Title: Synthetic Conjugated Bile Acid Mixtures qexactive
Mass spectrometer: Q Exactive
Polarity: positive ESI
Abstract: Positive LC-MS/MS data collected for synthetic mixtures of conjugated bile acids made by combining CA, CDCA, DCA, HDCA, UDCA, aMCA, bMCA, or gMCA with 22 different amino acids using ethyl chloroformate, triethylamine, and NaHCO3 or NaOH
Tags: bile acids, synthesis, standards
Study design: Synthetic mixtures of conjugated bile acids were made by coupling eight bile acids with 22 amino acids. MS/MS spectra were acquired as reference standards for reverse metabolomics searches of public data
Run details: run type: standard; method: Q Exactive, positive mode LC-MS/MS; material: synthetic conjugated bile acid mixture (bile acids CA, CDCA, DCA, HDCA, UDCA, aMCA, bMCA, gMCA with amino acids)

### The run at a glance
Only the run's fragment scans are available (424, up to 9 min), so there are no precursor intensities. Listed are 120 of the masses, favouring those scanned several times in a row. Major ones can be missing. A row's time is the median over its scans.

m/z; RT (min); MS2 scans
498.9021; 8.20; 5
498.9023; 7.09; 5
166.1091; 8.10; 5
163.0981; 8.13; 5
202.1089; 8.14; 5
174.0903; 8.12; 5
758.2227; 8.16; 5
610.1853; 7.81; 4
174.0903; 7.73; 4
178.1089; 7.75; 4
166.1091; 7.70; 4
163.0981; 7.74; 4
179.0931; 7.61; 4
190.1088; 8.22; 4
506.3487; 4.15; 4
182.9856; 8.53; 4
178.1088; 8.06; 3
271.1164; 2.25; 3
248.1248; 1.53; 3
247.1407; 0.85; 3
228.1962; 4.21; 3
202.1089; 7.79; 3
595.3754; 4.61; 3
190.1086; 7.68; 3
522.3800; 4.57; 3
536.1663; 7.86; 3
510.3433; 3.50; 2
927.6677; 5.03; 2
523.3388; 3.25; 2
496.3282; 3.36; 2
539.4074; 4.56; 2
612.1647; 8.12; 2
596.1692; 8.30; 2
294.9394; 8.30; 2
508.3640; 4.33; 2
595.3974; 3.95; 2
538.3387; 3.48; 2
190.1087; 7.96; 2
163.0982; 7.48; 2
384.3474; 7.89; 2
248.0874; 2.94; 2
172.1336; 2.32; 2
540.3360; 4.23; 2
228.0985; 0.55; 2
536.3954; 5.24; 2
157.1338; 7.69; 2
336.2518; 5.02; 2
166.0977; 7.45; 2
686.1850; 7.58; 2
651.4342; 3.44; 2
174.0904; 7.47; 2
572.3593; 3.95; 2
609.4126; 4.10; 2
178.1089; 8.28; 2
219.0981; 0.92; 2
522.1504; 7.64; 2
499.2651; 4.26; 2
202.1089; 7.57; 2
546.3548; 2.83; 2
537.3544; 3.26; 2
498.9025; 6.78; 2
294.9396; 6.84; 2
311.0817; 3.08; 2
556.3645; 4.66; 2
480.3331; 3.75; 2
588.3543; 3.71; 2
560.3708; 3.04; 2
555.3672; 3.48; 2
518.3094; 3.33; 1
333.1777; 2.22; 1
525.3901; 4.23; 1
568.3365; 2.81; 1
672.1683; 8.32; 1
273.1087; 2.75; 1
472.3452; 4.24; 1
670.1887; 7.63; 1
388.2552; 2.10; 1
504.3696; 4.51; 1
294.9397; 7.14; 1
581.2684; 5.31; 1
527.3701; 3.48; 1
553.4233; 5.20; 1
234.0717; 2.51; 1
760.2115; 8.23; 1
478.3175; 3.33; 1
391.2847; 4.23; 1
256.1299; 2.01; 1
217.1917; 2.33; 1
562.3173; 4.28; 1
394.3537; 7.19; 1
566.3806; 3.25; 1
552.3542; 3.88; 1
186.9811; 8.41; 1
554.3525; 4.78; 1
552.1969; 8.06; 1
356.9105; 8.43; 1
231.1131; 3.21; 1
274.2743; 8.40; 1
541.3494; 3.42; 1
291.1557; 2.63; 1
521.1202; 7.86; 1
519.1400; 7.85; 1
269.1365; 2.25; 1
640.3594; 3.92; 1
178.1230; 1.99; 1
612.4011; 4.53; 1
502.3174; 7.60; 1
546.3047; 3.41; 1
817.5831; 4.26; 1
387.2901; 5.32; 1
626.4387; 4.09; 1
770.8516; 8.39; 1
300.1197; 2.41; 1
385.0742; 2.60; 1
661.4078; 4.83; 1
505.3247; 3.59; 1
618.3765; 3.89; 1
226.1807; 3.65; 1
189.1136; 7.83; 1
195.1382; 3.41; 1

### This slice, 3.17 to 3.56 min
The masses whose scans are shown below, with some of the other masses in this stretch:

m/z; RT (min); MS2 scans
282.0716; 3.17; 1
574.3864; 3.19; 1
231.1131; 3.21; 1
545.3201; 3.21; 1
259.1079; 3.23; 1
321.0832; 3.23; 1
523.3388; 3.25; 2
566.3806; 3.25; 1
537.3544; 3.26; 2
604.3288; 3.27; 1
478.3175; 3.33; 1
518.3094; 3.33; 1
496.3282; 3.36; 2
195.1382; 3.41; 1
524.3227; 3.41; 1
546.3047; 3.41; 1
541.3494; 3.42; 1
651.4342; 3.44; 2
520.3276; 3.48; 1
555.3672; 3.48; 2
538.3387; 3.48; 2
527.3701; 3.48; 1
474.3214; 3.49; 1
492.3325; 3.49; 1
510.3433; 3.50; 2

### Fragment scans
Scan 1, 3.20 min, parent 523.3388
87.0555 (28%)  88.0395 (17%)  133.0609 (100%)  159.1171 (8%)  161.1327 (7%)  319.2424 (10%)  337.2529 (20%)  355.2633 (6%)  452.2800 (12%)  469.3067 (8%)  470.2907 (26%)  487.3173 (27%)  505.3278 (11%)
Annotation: Ion C28H47N2O7+, likely [M+H]+ of C28H46N2O7; structure open. Class: Steroids and steroid derivatives.
Fragment ions: 505.3278 = C28H45N2O6+ loss of H2O | 487.3173 = C28H43N2O5+ loss of 2 H2O | 470.2907 = C28H40NO5+ loss of 2 H2O + NH3 | 469.3067 = C28H41N2O4+ loss of 3 H2O | 452.2800 = C28H38NO4+ | 355.2633 = C24H35O2+ | 161.1327 = C12H17+ | 159.1171 = C12H15+ | 133.0609 = C4H9N2O3+ | 88.0395 = C3H6NO2+ | 87.0555 = C3H7N2O+

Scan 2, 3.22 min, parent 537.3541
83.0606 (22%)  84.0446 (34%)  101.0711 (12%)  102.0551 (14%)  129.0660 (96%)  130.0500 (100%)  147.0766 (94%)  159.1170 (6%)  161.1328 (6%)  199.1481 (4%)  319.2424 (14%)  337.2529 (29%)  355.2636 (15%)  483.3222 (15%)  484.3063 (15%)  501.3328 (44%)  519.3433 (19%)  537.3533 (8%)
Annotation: Ion C29H49N2O7+, likely [M+H]+ of C29H48N2O7; structure open. Class: Steroids and steroid derivatives.
Fragment ions: 537.3533 = C29H49N2O7+ precursor | 519.3433 = C29H47N2O6+ loss of H2O | 501.3328 = C29H45N2O5+ loss of 2 H2O | 484.3063 = C29H42NO5+ loss of 2 H2O + NH3 | 483.3222 = C29H43N2O4+ loss of 3 H2O | 355.2636 = C24H35O2+ | 199.1481 = C15H19+ | 161.1328 = C12H17+ | 159.1170 = C12H15+ | 147.0766 = C5H11N2O3+ | 130.0500 = C5H8NO3+ | 129.0660 = C5H9N2O2+ | 102.0551 = C4H8NO2+ | 101.0711 = C4H9N2O+ | 84.0446 = C4H6NO+ | 83.0606 = C4H7N2+

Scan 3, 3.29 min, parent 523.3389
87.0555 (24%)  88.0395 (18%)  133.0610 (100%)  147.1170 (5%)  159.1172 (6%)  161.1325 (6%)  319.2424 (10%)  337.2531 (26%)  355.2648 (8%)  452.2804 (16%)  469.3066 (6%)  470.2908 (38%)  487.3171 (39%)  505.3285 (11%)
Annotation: Ion C28H47N2O7+, likely [M+H]+ of C28H46N2O7; structure open. Class: Steroids and steroid derivatives.
Fragment ions: 505.3285 = C28H45N2O6+ loss of H2O | 487.3171 = C28H43N2O5+ loss of 2 H2O | 470.2908 = C28H40NO5+ loss of 2 H2O + NH3 | 469.3066 = C28H41N2O4+ loss of 3 H2O | 452.2804 = C28H38NO4+ | 355.2648 = C24H35O2+ | 161.1325 = C12H17+ | 159.1172 = C12H15+ | 147.1170 = C11H15+ | 133.0610 = C4H9N2O3+ | 88.0395 = C3H6NO2+ | 87.0555 = C3H7N2O+

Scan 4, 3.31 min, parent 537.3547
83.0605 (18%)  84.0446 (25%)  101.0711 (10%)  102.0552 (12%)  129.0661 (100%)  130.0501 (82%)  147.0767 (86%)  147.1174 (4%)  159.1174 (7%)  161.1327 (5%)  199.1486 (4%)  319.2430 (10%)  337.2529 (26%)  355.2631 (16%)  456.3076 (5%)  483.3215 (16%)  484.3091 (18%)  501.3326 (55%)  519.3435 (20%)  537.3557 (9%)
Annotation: Ion C29H49N2O7+, likely [M+H]+ of C29H48N2O7; structure open. Class: Steroids and steroid derivatives.
Fragment ions: 537.3557 = C29H49N2O7+ precursor | 519.3435 = C29H47N2O6+ loss of H2O | 501.3326 = C29H45N2O5+ loss of 2 H2O | 483.3215 = C29H43N2O4+ loss of 3 H2O | 355.2631 = C24H35O2+ | 199.1486 = C15H19+ | 161.1327 = C12H17+ | 159.1174 = C12H15+ | 147.1174 = C11H15+ | 147.0767 = C5H11N2O3+ | 130.0501 = C5H8NO3+ | 129.0661 = C5H9N2O2+ | 102.0552 = C4H8NO2+ | 101.0711 = C4H9N2O+ | 84.0446 = C4H6NO+ | 83.0605 = C4H7N2+

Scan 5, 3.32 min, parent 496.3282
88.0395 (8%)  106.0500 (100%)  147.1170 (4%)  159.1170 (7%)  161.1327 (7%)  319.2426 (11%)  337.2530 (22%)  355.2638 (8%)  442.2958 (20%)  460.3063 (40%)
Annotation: Ion C27H46NO7+, likely [M+H]+ of C27H45NO7; structure open. Class: Steroids and steroid derivatives.
Fragment ions: 460.3063 = C27H42NO5+ loss of 2 H2O | 442.2958 = C27H40NO4+ loss of 3 H2O | 355.2638 = C24H35O2+ | 337.2530 = C24H33O+ | 319.2426 = C24H31+ | 161.1327 = C12H17+ | 159.1170 = C12H15+ | 147.1170 = C11H15+ | 106.0500 = C3H8NO3+ | 88.0395 = C3H6NO2+

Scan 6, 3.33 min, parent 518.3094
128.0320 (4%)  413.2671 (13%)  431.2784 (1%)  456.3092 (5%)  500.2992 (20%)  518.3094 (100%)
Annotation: Elutes with scan 5, and the two masses fit one molecule, C27H45NO7, as [M+H]+ there and [M+Na]+ here. [M+Na]+ of C27H45NO7: Ser-CA, CC(CCC(=O)NC(CO)C(=O)O)C1CCC2C3C(O)CC4CC(O)CCC4(C)C3CC(O)C12C, or an isomer much like it. Class: Steroids and steroid derivatives.
Fragment ions: 518.3094 = C27H45NNaO7+ precursor | 500.2992 = C27H43NNaO6+ loss of H2O | 456.3092 = C26H43NNaO4+ loss of CH2O3 | 413.2671 = C24H38NaO4+ | 128.0320 = C3H7NNaO3+
Possible structures for C27H45NO7 [M+Na]+ (probability): Ser-CA, CC(CCC(=O)NC(CO)C(=O)O)C1CCC2C3C(O)CC4CC(O)CCC4(C)C3CC(O)C12C, p=0.27 | other, p=0.73

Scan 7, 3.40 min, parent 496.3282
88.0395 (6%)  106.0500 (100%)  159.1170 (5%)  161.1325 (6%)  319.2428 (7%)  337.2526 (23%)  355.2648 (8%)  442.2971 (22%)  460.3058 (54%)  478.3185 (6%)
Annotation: Elutes with scan 6, and the two masses fit one molecule, C27H45NO7, as [M+Na]+ there and [M+H]+ here. The ion is then C27H46NO7+.
Fragment ions: 478.3185 = C27H44NO6+ loss of H2O | 460.3058 = C27H42NO5+ loss of 2 H2O | 442.2971 = C27H40NO4+ loss of 3 H2O | 355.2648 = C24H35O2+ | 337.2526 = C24H33O+ | 319.2428 = C24H31+ | 161.1325 = C12H17+ | 159.1170 = C12H15+ | 106.0500 = C3H8NO3+ | 88.0395 = C3H6NO2+

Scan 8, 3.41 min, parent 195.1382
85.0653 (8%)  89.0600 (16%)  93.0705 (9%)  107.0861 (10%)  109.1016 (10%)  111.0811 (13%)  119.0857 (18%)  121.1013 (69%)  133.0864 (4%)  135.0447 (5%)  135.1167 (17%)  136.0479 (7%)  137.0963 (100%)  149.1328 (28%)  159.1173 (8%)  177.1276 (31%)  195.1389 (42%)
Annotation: The ion is C12H19O2+.
Fragment ions: 195.1389 = C12H19O2+ precursor | 177.1276 = C12H17O+ loss of H2O | 159.1173 = C12H15+ loss of 2 H2O | 149.1328 = C11H17+ loss of CH2O2 | 137.0963 = C9H13O+ loss of C3H6O | 135.1167 = C10H15+ loss of C2H4O2 | 121.1013 = C9H13+ loss of C3H6O2 | 119.0857 = C9H11+ loss of C3H8O2 | 111.0811 = C7H11O+ loss of C5H8O | 109.1016 = C8H13+ loss of C4H6O2 | 107.0861 = C8H11+ loss of C4H8O2 | 93.0705 = C7H9+ | 85.0653 = C5H9O+

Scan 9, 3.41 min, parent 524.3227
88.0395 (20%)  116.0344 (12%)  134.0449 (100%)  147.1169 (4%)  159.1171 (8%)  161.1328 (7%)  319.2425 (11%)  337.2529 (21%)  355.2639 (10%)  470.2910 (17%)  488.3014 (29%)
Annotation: Ion C28H46NO8+, likely [M+H]+ of C28H45NO8; structure open. Class: Steroids and steroid derivatives.
Fragment ions: 488.3014 = C28H42NO6+ loss of 2 H2O | 470.2910 = C28H40NO5+ loss of 3 H2O | 355.2639 = C24H35O2+ | 161.1328 = C12H17+ | 159.1171 = C12H15+ | 147.1169 = C11H15+ | 134.0449 = C4H8NO4+ | 116.0344 = C4H6NO3+ | 88.0395 = C3H6NO2+

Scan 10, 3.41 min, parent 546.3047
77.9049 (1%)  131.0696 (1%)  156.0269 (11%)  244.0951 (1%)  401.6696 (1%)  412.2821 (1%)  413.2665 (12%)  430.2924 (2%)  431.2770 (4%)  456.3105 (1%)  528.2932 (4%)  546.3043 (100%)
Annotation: Elutes with scan 9, and the two masses fit one molecule, C28H45NO8, as [M+H]+ there and [M+Na]+ here. [M+Na]+ of C28H45NO8: Asp-CA, CC(CCC(=O)NC(CC(=O)O)C(=O)O)C1CCC2C3C(O)CC4CC(O)CCC4(C)C3CC(O)C12C, or an isomer much like it. Class: Steroids and steroid derivatives.
Fragment ions: 546.3043 = C28H45NNaO8+ precursor | 528.2932 = C28H43NNaO7+ loss of H2O | 431.2770 = C24H40NaO5+ | 430.2924 = C24H41NNaO4+ | 413.2665 = C24H38NaO4+ | 412.2821 = C24H39NNaO3+ | 244.0951 = C12H15NNaO3+ | 156.0269 = C4H7NNaO4+ | 131.0696 = C6H11O3+

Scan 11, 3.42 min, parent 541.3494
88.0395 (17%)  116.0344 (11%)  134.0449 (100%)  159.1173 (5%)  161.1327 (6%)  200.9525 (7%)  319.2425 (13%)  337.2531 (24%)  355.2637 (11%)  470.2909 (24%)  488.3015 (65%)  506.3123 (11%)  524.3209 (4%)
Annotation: Comes out with scan 10, and the two masses fit one molecule, C28H45NO8, as [M+Na]+ there and [M+NH4]+ here. That would make the ion C28H49N2O8+.
Fragment ions: 524.3209 = C28H46NO8+ loss of NH3 | 506.3123 = C28H44NO7+ loss of H2O + NH3 | 488.3015 = C28H42NO6+ loss of 2 H2O + NH3 | 470.2909 = C28H40NO5+ | 161.1327 = C12H17+ | 159.1173 = C12H15+ | 134.0449 = C4H8NO4+ | 116.0344 = C4H6NO3+ | 88.0395 = C3H6NO2+
Possible structures for C28H45NO8 [M+NH4]+ (probability): Asp-CA, CC(CCC(=O)NC(CC(=O)O)C(=O)O)C1CCC2C3C(O)CC4CC(O)CCC4(C)C3CC(O)C12C, p=0.27 | Asp-bMCA, CC(CCC(=O)NC(CC(=O)O)C(=O)O)C1CCC2C3C(O)C(O)C4CC(O)CCC4(C)C3CCC12C (in silico), p=0.10 | other, p=0.63

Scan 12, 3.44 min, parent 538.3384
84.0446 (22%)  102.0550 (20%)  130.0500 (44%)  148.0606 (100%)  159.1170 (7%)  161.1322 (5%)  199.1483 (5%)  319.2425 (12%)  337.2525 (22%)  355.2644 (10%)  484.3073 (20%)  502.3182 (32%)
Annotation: Ion C29H48NO8+, likely [M+H]+ of C29H47NO8; structure open. Class: Steroids and steroid derivatives.
Fragment ions: 502.3182 = C29H44NO6+ loss of 2 H2O | 484.3073 = C29H42NO5+ loss of 3 H2O | 355.2644 = C24H35O2+ | 199.1483 = C15H19+ | 161.1322 = C12H17+ | 159.1170 = C12H15+ | 148.0606 = C5H10NO4+ | 130.0500 = C5H8NO3+ | 102.0550 = C4H8NO2+ | 84.0446 = C4H6NO+

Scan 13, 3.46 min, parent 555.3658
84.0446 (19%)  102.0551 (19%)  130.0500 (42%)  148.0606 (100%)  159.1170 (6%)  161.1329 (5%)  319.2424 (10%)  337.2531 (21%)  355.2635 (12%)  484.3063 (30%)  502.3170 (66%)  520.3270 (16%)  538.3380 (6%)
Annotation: Appears at about the same time as scan 12, and the two masses fit one molecule, C29H47NO8, as [M+H]+ there and [M+NH4]+ here. That would make the ion C29H51N2O8+.
Fragment ions: 538.3380 = C29H48NO8+ loss of NH3 | 520.3270 = C29H46NO7+ loss of H2O + NH3 | 502.3170 = C29H44NO6+ loss of 2 H2O + NH3 | 484.3063 = C29H42NO5+ | 161.1329 = C12H17+ | 159.1170 = C12H15+ | 148.0606 = C5H10NO4+ | 130.0500 = C5H8NO3+ | 102.0551 = C4H8NO2+ | 84.0446 = C4H6NO+
Possible structures for C29H47NO8 [M+NH4]+ (probability): Glu-CA, CC(CCC(=O)NC(CCC(=O)O)C(=O)O)C1CCC2C3C(O)CC4CC(O)CCC4(C)C3CC(O)C12C, p=0.28 | Glu-aMCA, CC(CCC(=O)NC(CCC(=O)O)C(=O)O)C1CCC2C3C(O)C(O)C4CC(O)CCC4(C)C3CCC12C (in silico), p=0.12 | other, p=0.60

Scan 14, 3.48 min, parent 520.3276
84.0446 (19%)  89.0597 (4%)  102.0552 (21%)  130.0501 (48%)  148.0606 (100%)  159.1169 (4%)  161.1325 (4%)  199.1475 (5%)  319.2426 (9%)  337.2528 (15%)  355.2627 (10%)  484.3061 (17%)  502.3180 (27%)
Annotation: Appears at about the same time as scan 12, and together they fit one molecule, C29H47NO8, as [M+H]+ there and [M+H-H2O]+ here. The ion is then C29H46NO7+.
Fragment ions: 502.3180 = C29H44NO6+ loss of H2O | 484.3061 = C29H42NO5+ loss of 2 H2O | 355.2627 = C24H35O2+ | 337.2528 = C24H33O+ | 199.1475 = C15H19+ | 161.1325 = C12H17+ | 159.1169 = C12H15+ | 148.0606 = C5H10NO4+ | 130.0501 = C5H8NO3+ | 102.0552 = C4H8NO2+ | 84.0446 = C4H6NO+

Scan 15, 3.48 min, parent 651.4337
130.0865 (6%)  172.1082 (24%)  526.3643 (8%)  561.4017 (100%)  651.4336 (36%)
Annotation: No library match. Tentative formulas, best first: C34H59N4O8+, score 0.23. Small ions: 172.1082 C7H14N3O2+, 130.0865 C6H12NO2+.

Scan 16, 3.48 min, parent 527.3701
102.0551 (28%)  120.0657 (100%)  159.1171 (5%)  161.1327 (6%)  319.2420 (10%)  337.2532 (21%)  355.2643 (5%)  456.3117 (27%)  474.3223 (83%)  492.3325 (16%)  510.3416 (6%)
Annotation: Ion C28H51N2O7+, likely [M+NH4]+ of C28H47NO7; structure open. Class: Steroids and steroid derivatives.
Fragment ions: 510.3416 = C28H48NO7+ loss of NH3 | 492.3325 = C28H46NO6+ loss of H2O + NH3 | 474.3223 = C28H44NO5+ loss of 2 H2O + NH3 | 456.3117 = C28H42NO4+ | 161.1327 = C12H17+ | 159.1171 = C12H15+ | 120.0657 = C4H10NO3+ | 102.0551 = C4H8NO2+
Possible structures for C28H47NO7 [M+NH4]+ (probability): Thr-CA, CC(O)C(NC(=O)CCC(C)C1CCC2C3C(O)CC4CC(O)CCC4(C)C3CC(O)C12C)C(=O)O, p=0.18 | Thr-bMCA, CC(O)C(NC(=O)CCC(C)C1CCC2C3C(O)C(O)C4CC(O)CCC4(C)C3CCC12C)C(=O)O (in silico), p=0.10 | other, p=0.72

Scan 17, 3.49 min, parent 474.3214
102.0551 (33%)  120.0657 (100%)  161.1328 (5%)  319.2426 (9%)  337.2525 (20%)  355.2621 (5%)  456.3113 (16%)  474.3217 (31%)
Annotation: Comes out with scan 16, and together they fit one molecule, C28H47NO7, as [M+NH4]+ there and [M+H-2H2O]+ here. So this ion is probably C28H44NO5+.
Fragment ions: 474.3217 = C28H44NO5+ precursor | 456.3113 = C28H42NO4+ loss of H2O | 337.2525 = C24H33O+ | 161.1328 = C12H17+ | 120.0657 = C4H10NO3+ | 102.0551 = C4H8NO2+

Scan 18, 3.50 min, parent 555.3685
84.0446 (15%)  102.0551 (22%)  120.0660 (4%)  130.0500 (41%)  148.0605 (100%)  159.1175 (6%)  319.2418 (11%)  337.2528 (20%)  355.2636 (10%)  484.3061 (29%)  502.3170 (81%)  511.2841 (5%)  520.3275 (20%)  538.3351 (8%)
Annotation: Comes out with scan 12, and together they fit one molecule, C29H47NO8, as [M+H]+ there and [M+NH4]+ here. The ion is then C29H51N2O8+.
Fragment ions: 520.3275 = C29H46NO7+ loss of H2O + NH3 | 502.3170 = C29H44NO6+ loss of 2 H2O + NH3 | 484.3061 = C29H42NO5+ | 159.1175 = C12H15+ | 148.0605 = C5H10NO4+ | 130.0500 = C5H8NO3+ | 120.0660 = C4H10NO3+ | 102.0551 = C4H8NO2+ | 84.0446 = C4H6NO+
Possible structures for C29H47NO8 [M+NH4]+ (probability): Glu-CA, CC(CCC(=O)NC(CCC(=O)O)C(=O)O)C1CCC2C3C(O)CC4CC(O)CCC4(C)C3CC(O)C12C, p=0.28 | Glu-aMCA, CC(CCC(=O)NC(CCC(=O)O)C(=O)O)C1CCC2C3C(O)C(O)C4CC(O)CCC4(C)C3CCC12C (in silico), p=0.12 | other, p=0.60

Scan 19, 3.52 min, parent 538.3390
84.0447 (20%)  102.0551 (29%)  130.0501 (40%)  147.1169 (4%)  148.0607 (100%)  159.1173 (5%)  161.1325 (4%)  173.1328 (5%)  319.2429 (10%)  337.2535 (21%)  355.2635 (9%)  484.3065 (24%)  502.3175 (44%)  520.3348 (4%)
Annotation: Ion C29H48NO8+, likely [M+H]+ of C29H47NO8; structure open. Class: Steroids and steroid derivatives.
Fragment ions: 502.3175 = C29H44NO6+ loss of 2 H2O | 484.3065 = C29H42NO5+ loss of 3 H2O | 355.2635 = C24H35O2+ | 173.1328 = C13H17+ | 161.1325 = C12H17+ | 159.1173 = C12H15+ | 148.0607 = C5H10NO4+ | 147.1169 = C11H15+ | 130.0501 = C5H8NO3+ | 102.0551 = C4H8NO2+ | 84.0447 = C4H6NO+

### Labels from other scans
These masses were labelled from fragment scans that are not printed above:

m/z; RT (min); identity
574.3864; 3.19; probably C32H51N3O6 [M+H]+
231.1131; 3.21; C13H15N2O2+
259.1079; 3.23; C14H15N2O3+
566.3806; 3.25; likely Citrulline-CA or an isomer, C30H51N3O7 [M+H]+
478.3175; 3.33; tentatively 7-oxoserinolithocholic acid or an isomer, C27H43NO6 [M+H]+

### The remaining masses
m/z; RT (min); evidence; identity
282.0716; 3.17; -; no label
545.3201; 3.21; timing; probably [M+Na]+ of the molecule that gives 523.3388 (C28H46N2O7)
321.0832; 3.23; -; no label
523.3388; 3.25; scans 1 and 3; probably C28H46N2O7 [M+H]+
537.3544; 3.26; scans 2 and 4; probably C29H48N2O7 [M+H]+
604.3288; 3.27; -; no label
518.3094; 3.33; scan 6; Ser-CA or an isomer, C27H45NO7 [M+Na]+
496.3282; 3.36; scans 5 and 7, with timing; probably [M+H]+ of the molecule that gives 518.3094 (Ser-CA or an isomer)
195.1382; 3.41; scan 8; C12H19O2+
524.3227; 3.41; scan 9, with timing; probably [M+H]+ of the molecule that gives 546.3047 (Asp-CA or an isomer)
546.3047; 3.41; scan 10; Asp-CA or an isomer, C28H45NO8 [M+Na]+
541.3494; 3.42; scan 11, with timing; probably [M+NH4]+ of the molecule that gives 546.3047 (Asp-CA or an isomer)
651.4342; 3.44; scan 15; no label
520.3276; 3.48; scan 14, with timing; probably [M+H-H2O]+ of the molecule that gives 538.3387 (C29H47NO8)
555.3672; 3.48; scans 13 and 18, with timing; probably [M+NH4]+ of the molecule that gives 538.3387 (C29H47NO8)
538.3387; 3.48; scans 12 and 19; probably C29H47NO8 [M+H]+
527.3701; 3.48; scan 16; probably C28H47NO7 [M+NH4]+
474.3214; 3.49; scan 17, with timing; probably [M+H-2H2O]+ of the molecule that gives 527.3701 (C28H47NO7)
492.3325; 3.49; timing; probably [M+H-H2O]+ of the molecule that gives 527.3701 (C28H47NO7)
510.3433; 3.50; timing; probably [M+H]+ of the molecule that gives 527.3701 (C28H47NO7)

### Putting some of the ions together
- At 3.25 min, 2 masses probably come from one molecule, C28H46N2O7: 523.3388 [M+H]+ and 545.3201 [M+Na]+.
- At 3.33 min, 2 masses probably come from one molecule, Ser-CA or an isomer (C27H45NO7): 518.3094 [M+Na]+ and 496.3282 [M+H]+.
- At 3.41 min, 3 masses probably come from one molecule, Asp-CA or an isomer (C28H45NO8): 546.3047 [M+Na]+, 524.3227 [M+H]+ and 541.3494 [M+NH4]+.
- At 3.48 min, 3 masses probably come from one molecule, C29H47NO8: 538.3387 [M+H]+, 555.3672 [M+NH4]+ and 520.3276 [M+H-H2O]+.
- At 3.48 min, 4 masses probably come from one molecule, C28H47NO7: 527.3701 [M+NH4]+, 510.3433 [M+H]+, 492.3325 [M+H-H2O]+ and 474.3214 [M+H-2H2O]+.